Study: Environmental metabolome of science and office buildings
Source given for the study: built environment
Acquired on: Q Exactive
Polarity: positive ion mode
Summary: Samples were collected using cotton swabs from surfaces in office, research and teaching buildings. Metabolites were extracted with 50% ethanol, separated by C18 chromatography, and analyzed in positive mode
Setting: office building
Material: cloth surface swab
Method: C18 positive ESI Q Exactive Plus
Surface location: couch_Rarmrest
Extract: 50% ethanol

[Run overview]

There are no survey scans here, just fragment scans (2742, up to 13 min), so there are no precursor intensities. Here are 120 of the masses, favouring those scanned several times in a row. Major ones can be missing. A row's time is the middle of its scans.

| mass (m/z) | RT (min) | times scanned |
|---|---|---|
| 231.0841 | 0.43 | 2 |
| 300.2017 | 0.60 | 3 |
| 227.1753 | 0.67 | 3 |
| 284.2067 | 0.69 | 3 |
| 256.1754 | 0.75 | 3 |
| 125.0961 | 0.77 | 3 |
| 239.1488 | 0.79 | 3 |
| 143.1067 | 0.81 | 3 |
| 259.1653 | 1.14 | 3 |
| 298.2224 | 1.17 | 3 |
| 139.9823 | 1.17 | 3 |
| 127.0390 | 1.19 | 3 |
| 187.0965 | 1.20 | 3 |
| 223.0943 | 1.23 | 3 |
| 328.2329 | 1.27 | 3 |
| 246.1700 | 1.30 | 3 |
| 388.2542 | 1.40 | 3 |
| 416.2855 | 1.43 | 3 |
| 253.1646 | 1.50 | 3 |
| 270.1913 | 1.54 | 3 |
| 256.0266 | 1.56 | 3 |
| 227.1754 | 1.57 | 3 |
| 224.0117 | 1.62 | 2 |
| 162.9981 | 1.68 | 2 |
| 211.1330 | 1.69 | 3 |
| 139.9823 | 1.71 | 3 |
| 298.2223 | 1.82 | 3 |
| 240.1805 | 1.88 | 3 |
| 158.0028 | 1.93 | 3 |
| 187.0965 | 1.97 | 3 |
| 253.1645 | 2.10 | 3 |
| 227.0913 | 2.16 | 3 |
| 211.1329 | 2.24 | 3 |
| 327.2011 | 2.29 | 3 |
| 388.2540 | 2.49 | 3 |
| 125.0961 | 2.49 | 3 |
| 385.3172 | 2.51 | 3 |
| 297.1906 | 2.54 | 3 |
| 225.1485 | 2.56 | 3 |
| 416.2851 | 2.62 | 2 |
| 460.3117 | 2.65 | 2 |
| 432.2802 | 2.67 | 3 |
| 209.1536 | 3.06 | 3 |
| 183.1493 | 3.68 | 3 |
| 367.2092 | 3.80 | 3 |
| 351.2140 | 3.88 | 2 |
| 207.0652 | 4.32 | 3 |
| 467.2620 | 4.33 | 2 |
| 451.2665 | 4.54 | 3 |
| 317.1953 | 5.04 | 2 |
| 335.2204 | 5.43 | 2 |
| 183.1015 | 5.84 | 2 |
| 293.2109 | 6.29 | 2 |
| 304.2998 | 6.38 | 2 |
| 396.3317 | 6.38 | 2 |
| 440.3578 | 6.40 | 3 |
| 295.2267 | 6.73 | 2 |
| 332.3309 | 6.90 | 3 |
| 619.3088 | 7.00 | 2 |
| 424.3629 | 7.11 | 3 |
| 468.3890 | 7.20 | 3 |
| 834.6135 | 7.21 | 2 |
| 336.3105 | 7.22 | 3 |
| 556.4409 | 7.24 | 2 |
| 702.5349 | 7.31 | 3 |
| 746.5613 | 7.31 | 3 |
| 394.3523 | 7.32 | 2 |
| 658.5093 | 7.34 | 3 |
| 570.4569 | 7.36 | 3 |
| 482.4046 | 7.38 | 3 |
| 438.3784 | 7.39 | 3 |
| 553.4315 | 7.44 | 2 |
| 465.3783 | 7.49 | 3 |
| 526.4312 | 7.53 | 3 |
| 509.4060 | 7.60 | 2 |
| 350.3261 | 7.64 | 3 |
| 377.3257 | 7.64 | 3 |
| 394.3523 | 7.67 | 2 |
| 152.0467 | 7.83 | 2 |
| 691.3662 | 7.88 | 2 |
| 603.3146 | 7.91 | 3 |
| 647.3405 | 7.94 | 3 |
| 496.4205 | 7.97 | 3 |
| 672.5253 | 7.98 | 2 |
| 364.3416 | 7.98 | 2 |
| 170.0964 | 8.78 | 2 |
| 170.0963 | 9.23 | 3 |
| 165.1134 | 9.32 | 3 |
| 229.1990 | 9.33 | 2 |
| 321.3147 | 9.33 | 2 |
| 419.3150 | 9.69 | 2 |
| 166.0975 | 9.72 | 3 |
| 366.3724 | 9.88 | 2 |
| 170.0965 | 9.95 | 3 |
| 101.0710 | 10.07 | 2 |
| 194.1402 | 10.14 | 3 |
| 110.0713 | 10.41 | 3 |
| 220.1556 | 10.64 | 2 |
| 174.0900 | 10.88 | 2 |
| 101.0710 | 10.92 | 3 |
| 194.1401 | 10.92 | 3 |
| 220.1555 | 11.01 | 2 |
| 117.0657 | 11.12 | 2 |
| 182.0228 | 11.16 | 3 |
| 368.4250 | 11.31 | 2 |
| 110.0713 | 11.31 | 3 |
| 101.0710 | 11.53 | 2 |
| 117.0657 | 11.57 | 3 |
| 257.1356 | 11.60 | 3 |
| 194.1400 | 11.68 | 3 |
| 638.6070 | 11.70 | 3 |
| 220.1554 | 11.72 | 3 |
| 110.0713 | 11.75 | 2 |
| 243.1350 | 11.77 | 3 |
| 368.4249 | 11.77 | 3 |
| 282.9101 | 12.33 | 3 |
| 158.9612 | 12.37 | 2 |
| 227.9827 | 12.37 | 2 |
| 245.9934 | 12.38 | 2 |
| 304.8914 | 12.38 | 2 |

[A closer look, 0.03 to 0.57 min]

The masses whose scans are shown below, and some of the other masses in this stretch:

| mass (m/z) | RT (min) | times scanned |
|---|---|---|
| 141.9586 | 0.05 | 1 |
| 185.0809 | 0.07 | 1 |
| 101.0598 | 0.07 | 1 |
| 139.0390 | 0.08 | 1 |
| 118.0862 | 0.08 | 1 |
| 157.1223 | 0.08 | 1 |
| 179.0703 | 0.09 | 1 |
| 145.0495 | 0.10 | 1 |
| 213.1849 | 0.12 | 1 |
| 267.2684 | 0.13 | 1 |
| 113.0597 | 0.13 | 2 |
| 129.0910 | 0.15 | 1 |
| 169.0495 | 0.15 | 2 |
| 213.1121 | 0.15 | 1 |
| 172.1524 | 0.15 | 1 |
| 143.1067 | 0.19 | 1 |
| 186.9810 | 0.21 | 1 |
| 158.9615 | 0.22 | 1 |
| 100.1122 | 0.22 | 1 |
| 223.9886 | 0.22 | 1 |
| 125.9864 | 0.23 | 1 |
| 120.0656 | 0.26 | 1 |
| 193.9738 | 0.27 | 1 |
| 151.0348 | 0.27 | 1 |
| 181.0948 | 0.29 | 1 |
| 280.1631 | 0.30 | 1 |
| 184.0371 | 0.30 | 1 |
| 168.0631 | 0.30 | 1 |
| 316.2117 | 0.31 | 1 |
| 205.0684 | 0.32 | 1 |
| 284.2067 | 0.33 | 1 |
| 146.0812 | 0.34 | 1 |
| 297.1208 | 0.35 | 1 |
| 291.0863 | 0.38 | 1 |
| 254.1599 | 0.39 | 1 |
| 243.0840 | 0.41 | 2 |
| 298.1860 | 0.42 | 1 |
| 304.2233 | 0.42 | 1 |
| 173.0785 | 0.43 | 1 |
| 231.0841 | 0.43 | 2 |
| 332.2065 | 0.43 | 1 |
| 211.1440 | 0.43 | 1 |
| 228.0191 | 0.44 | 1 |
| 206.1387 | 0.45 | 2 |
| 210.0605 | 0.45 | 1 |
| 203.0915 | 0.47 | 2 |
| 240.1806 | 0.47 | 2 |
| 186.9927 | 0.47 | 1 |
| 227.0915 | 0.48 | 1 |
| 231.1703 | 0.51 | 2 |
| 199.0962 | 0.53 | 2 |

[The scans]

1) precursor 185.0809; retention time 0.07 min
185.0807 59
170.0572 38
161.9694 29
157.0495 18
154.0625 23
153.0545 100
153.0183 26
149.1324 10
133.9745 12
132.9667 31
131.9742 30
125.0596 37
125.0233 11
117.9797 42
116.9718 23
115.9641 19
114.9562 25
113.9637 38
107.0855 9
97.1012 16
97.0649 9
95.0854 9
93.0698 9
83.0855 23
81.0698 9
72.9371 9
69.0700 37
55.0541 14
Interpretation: Likely formula C9H12O4 ([M+H]+, ion C9H13O4+).
Peak formulas, by exact mass:
  m/z 185.0807 C9H13O4+ precursor
  m/z 170.0572 C8H10O4+•
  m/z 157.0495 C7H9O4+
  m/z 154.0625 C8H10O3+•
  m/z 153.0545 C8H9O3+
  m/z 125.0596 C7H9O2+
  m/z 125.0233 C6H5O3+
  m/z 107.0855 C8H11+
  m/z 97.1012 C7H13+
  m/z 97.0649 C6H9O+
  m/z 95.0854 C7H11+
  m/z 93.0698 C7H9+
  m/z 83.0855 C6H11+
  m/z 81.0698 C6H9+
  m/z 69.0700 C5H9+
  m/z 55.0541 C4H7+

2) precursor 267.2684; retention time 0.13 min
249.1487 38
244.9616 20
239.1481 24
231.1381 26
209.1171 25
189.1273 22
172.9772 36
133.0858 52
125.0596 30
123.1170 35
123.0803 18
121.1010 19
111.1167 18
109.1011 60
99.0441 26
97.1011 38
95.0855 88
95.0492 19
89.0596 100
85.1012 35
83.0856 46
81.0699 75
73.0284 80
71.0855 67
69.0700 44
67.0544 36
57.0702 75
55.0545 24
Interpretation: The ion is C18H35O+.
Peak formulas, by exact mass:
  m/z 123.1170 C9H15+
  m/z 121.1010 C9H13+
  m/z 111.1167 C8H15+
  m/z 109.1011 C8H13+
  m/z 97.1011 C7H13+
  m/z 95.0855 C7H11+
  m/z 85.1012 C6H13+
  m/z 83.0856 C6H11+
  m/z 81.0699 C6H9+
  m/z 71.0855 C5H11+
  m/z 69.0700 C5H9+
  m/z 67.0544 C5H7+
  m/z 57.0702 C4H9+
  m/z 55.0545 C4H7+

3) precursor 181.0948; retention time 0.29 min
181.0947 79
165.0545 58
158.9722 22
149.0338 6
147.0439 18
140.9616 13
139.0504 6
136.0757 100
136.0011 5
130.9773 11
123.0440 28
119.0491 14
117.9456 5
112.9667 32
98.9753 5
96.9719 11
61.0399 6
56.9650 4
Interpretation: Ion formula probably C7H14N2NaO2+. This ion alone may not settle the call. Much of the strong signal is not assigned to this ion.

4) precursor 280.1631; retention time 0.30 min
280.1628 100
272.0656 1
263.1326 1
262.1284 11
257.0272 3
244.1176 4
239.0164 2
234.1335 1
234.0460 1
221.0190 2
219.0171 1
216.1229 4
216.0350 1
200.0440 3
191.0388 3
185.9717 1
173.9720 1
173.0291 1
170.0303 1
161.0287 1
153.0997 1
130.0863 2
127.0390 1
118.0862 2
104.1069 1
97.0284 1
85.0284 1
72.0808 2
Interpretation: Fragments with one fitting formula: 130.0863 C6H12NO2+, 127.0390 C6H7O3+, 118.0862 C5H12NO2+, 104.1069 C5H14NO+, 97.0284 C5H5O2+, 85.0284 C4H5O2+, 72.0808 C4H10N+. No formula scored well. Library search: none.

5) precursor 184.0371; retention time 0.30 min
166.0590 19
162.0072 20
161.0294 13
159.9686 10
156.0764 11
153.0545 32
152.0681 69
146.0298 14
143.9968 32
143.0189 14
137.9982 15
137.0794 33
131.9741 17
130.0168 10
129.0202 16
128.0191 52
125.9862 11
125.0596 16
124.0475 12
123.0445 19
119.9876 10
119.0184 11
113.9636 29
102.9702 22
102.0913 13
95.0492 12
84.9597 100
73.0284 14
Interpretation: Fragments with one fitting formula: 123.0445 C7H7O2+, 73.0284 C3H5O2+. No formula scored well. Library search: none.

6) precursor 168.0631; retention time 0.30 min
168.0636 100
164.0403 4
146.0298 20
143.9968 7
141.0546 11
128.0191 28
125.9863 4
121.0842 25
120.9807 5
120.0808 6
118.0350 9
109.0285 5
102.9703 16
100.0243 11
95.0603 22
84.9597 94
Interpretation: The ion is C6H11NNaO3+. This ion alone may not settle the call. Much of the strong signal is not assigned to this ion.

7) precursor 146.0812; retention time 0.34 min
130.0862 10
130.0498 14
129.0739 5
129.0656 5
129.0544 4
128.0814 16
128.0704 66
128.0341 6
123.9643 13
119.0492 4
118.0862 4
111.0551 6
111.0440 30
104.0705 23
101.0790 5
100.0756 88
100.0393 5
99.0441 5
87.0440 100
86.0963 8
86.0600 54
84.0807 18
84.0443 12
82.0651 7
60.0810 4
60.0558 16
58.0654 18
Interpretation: The ion is C6H12NO3+. A better scan would help confirm this.
Peak formulas, by exact mass:
  m/z 130.0498 C5H8NO3+
  m/z 129.0544 C6H9O3+
  m/z 128.0704 C6H10NO2+
  m/z 118.0862 C5H12NO2+
  m/z 111.0440 C6H7O2+
  m/z 104.0705 C4H10NO2+
  m/z 100.0756 C5H10NO+
  m/z 100.0393 C4H6NO2+
  m/z 99.0441 C5H7O2+
  m/z 87.0440 C4H7O2+
  m/z 86.0600 C4H8NO+
  m/z 84.0807 C5H10N+
  m/z 84.0443 C4H6NO+
  m/z 82.0651 C5H8N+
  m/z 60.0810 C3H10N+
  m/z 58.0654 C3H8N+

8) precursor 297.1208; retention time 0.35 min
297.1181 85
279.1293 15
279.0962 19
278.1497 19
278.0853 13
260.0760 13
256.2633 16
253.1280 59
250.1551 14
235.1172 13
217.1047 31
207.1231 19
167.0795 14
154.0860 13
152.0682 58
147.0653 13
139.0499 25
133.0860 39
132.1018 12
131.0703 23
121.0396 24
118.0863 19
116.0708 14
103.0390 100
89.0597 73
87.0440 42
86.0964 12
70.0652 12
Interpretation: Fragments with one fitting formula: 154.0860 C8H12NO2+, 147.0653 C6H11O4+, 139.0499 C6H7N2O2+, 133.0860 C6H13O3+, 132.1018 C6H14NO2+, 131.0703 C6H11O3+, 118.0863 C5H12NO2+, 116.0708 C5H10NO2+, 103.0390 C4H7O3+, 89.0597 C4H9O2+, 87.0440 C4H7O2+, 86.0964 C5H12N+, 70.0652 C4H8N+. No formula scored well. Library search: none.

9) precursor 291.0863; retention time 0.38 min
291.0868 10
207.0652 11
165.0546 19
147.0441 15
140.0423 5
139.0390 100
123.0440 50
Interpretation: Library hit: epicatechin; C15H14O6; [M+H]+; Oc1cc(O)c2c(c1)OC(c1ccc(O)c(O)c1)C(O)C2. Alternative with the same formula: 3`,4,4`,5,7-Pentahydroxyflavan (Oc1cc(O)c2c(c1)OC(c1ccc(O)c(O)c1)CC2O).
Peak formulas, by exact mass:
  m/z 291.0868 C15H15O6+ precursor
  m/z 207.0652 C11H11O4+
  m/z 165.0546 C9H9O3+
  m/z 147.0441 C9H7O2+
  m/z 139.0390 C7H7O3+
  m/z 123.0440 C7H7O2+

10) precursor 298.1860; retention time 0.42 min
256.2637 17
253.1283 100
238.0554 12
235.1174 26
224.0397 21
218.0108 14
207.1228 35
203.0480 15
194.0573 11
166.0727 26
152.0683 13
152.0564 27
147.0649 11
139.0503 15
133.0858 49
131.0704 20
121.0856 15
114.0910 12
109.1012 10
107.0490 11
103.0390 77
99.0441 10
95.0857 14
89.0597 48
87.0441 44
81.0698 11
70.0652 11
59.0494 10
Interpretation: Likely formula C12H24O7 ([M+NH4]+, ion C12H28NO7+). A better scan would help confirm this.
Peak formulas, by exact mass:
  m/z 253.1283 C10H21O7+
  m/z 235.1174 C10H19O6+
  m/z 207.1228 C9H19O5+
  m/z 147.0649 C6H11O4+
  m/z 133.0858 C6H13O3+
  m/z 131.0704 C6H11O3+
  m/z 121.0856 C5H13O3+
  m/z 109.1012 C8H13+
  m/z 107.0490 C7H7O+
  m/z 103.0390 C4H7O3+
  m/z 99.0441 C5H7O2+
  m/z 95.0857 C7H11+
  m/z 89.0597 C4H9O2+
  m/z 87.0441 C4H7O2+
  m/z 81.0698 C6H9+
  m/z 59.0494 C3H7O+

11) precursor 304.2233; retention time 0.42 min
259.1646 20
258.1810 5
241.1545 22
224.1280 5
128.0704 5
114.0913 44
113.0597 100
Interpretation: Mass differences fit C2H7N to 259.1646. Fragments with one fitting formula: 114.0913 C6H12NO+, 113.0597 C6H9O2+. Ranked ion formulas (unconfirmed): C14H30N3O4+, score 0.25. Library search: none.

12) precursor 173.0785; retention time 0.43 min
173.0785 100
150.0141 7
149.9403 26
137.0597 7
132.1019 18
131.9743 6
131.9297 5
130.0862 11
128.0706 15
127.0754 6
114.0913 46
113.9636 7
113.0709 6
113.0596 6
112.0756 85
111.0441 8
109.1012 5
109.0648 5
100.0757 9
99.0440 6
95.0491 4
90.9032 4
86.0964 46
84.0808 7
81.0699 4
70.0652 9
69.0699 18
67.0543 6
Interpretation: Fragments with one fitting formula: 128.0706 C6H10NO2+, 113.0709 C5H9N2O+, 100.0757 C5H10NO+, 99.0440 C5H7O2+, 70.0652 C4H8N+. No formula scored well. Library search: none.

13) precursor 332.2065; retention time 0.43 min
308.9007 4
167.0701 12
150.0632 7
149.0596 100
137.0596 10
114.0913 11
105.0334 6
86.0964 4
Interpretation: Ion formula probably C16H30NO6+. The call may need more than this one scan.
Peak formulas, by exact mass:
  m/z 167.0701 C9H11O3+
  m/z 149.0596 C9H9O2+
  m/z 137.0596 C8H9O2+
  m/z 105.0334 C7H5O+

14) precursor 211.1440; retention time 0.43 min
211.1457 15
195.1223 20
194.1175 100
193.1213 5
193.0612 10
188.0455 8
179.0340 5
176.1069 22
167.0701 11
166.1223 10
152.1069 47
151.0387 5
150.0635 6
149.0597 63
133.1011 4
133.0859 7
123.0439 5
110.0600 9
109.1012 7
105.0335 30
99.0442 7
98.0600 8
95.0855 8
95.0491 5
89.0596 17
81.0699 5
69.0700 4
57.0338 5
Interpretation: The ion is C11H19N2O2+.
Peak formulas, by exact mass:
  m/z 211.1457 C11H19N2O2+ precursor
  m/z 194.1175 C11H16NO2+
  m/z 176.1069 C11H14NO+
  m/z 166.1223 C10H16NO+
  m/z 152.1069 C9H14NO+
  m/z 133.1011 C10H13+
  m/z 123.0439 C7H7O2+
  m/z 110.0600 C6H8NO+
  m/z 109.1012 C8H13+
  m/z 105.0335 C7H5O+
  m/z 99.0442 C5H7O2+
  m/z 98.0600 C5H8NO+
  m/z 95.0855 C7H11+
  m/z 95.0491 C6H7O+
  m/z 81.0699 C6H9+
  m/z 69.0700 C5H9+
  m/z 57.0338 C3H5O+

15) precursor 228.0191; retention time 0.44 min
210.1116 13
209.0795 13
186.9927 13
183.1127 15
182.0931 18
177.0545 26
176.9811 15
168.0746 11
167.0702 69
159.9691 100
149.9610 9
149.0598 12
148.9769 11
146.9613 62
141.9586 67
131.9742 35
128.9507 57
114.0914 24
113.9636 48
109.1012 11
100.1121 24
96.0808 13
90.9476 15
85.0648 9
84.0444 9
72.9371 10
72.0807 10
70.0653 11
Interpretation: Likely iron adduct ion: FeC7H12N2O3+.

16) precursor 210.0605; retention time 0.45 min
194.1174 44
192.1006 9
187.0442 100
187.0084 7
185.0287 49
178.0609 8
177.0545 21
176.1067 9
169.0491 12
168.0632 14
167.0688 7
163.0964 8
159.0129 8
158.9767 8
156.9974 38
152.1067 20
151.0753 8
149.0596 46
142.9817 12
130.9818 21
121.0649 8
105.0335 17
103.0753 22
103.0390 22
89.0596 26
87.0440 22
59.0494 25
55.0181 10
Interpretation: Likely formula C6H8O7 ([M+NH4]+, ion C6H12NO7+). Much of the strong signal is not assigned to this ion.

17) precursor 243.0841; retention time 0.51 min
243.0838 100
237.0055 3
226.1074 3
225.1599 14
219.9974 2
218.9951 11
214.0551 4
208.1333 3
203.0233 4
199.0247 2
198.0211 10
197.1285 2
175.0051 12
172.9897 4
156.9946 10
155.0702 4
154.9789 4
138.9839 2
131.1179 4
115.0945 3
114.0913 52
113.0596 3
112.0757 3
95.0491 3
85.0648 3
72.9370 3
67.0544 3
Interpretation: The ion is C9H16NaO6+. This ion alone may not settle the call.

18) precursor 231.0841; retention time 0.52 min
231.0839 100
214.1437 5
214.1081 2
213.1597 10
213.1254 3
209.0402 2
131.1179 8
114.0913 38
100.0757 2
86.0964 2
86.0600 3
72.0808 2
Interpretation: Ion formula probably C8H16NaO6+. This ion alone may not settle the call.

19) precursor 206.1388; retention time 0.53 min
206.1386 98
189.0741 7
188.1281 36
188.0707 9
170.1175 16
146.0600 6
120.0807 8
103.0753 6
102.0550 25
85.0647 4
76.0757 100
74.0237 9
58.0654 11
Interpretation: Dexpanthenol, C9H19NO4, [M+H]+, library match (level 2). SMILES CC(C)(CO)C(O)C(=O)NCCCO.
Peak formulas, by exact mass:
  m/z 206.1386 C9H20NO4+ precursor
  m/z 188.1281 C9H18NO3+
  m/z 170.1175 C9H16NO2+
  m/z 103.0753 C5H11O2+ from *C(O)C(C)(C)CO
  m/z 102.0550 C4H8NO2+ from *C(=O)NCCCO
  m/z 85.0647 C5H9O+
  m/z 76.0757 C3H10NO+
  m/z 74.0237 C2H4NO2+
  m/z 58.0654 C3H8N+

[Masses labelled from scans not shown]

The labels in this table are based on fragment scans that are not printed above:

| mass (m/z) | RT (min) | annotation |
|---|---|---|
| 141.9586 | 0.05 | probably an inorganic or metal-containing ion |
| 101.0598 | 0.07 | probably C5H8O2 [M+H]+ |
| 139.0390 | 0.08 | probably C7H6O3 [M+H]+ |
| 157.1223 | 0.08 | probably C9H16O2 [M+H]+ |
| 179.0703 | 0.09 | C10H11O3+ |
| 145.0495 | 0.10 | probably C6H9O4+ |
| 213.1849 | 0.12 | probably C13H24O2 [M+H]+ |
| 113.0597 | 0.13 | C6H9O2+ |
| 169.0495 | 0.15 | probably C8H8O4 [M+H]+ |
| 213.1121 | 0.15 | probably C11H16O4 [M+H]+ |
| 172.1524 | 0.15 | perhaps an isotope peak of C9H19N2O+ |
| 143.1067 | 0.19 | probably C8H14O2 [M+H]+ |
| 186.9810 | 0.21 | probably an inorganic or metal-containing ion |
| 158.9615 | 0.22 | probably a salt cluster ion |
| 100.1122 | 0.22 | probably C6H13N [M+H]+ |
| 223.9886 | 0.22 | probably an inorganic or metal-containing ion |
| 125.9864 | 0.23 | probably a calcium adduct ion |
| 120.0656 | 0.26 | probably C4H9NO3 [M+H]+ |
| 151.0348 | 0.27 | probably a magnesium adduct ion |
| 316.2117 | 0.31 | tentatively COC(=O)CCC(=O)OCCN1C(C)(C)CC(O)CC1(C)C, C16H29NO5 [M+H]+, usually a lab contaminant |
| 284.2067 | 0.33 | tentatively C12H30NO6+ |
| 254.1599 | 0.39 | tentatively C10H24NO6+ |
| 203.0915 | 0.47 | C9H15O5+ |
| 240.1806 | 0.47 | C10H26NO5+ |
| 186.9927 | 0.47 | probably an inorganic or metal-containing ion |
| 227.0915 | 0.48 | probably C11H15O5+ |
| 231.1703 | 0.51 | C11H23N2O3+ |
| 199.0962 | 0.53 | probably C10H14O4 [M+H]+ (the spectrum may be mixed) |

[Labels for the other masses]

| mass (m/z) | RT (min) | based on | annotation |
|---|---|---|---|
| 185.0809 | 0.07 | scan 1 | probably C9H12O4 [M+H]+ |
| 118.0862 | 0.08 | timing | probably [M+NH4]+ of the molecule that gives 101.0598 (C5H8O2) |
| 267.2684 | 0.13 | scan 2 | C18H35O+ |
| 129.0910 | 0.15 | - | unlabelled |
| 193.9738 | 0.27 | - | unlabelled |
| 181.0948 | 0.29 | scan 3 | tentatively C7H14N2NaO2+ (the spectrum may be mixed) |
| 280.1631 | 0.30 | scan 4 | unlabelled |
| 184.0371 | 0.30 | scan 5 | unlabelled |
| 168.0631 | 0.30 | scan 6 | probably C6H11NNaO3+ (the spectrum may be mixed) |
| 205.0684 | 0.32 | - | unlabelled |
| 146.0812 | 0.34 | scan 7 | probably C6H12NO3+ |
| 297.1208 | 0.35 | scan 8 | unlabelled |
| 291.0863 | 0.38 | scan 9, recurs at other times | putatively epicatechin or an isomer, C15H14O6 [M+H]+ (perhaps background, or a peak's tail) |
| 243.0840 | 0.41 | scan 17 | probably C9H16NaO6+ |
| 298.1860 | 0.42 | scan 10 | probably C12H24O7 [M+NH4]+ |
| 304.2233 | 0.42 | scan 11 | unlabelled |
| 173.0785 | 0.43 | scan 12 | unlabelled |
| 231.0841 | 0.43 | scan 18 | tentatively C8H16NaO6+ |
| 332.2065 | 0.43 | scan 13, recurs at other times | tentatively C16H30NO6+ (perhaps background, or a peak's tail) |
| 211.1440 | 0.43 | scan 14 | C11H19N2O2+ |
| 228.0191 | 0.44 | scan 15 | probably an iron adduct ion |
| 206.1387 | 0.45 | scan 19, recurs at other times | putatively Dexpanthenol, C9H19NO4 [M+H]+ (perhaps background, or a peak's tail) |
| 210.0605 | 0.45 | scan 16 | probably C6H8O7 [M+NH4]+ (the spectrum may be mixed) |

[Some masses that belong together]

- At 0.07 min, 2 masses probably come from one molecule, C5H8O2: 101.0598 [M+H]+ and 118.0862 [M+NH4]+.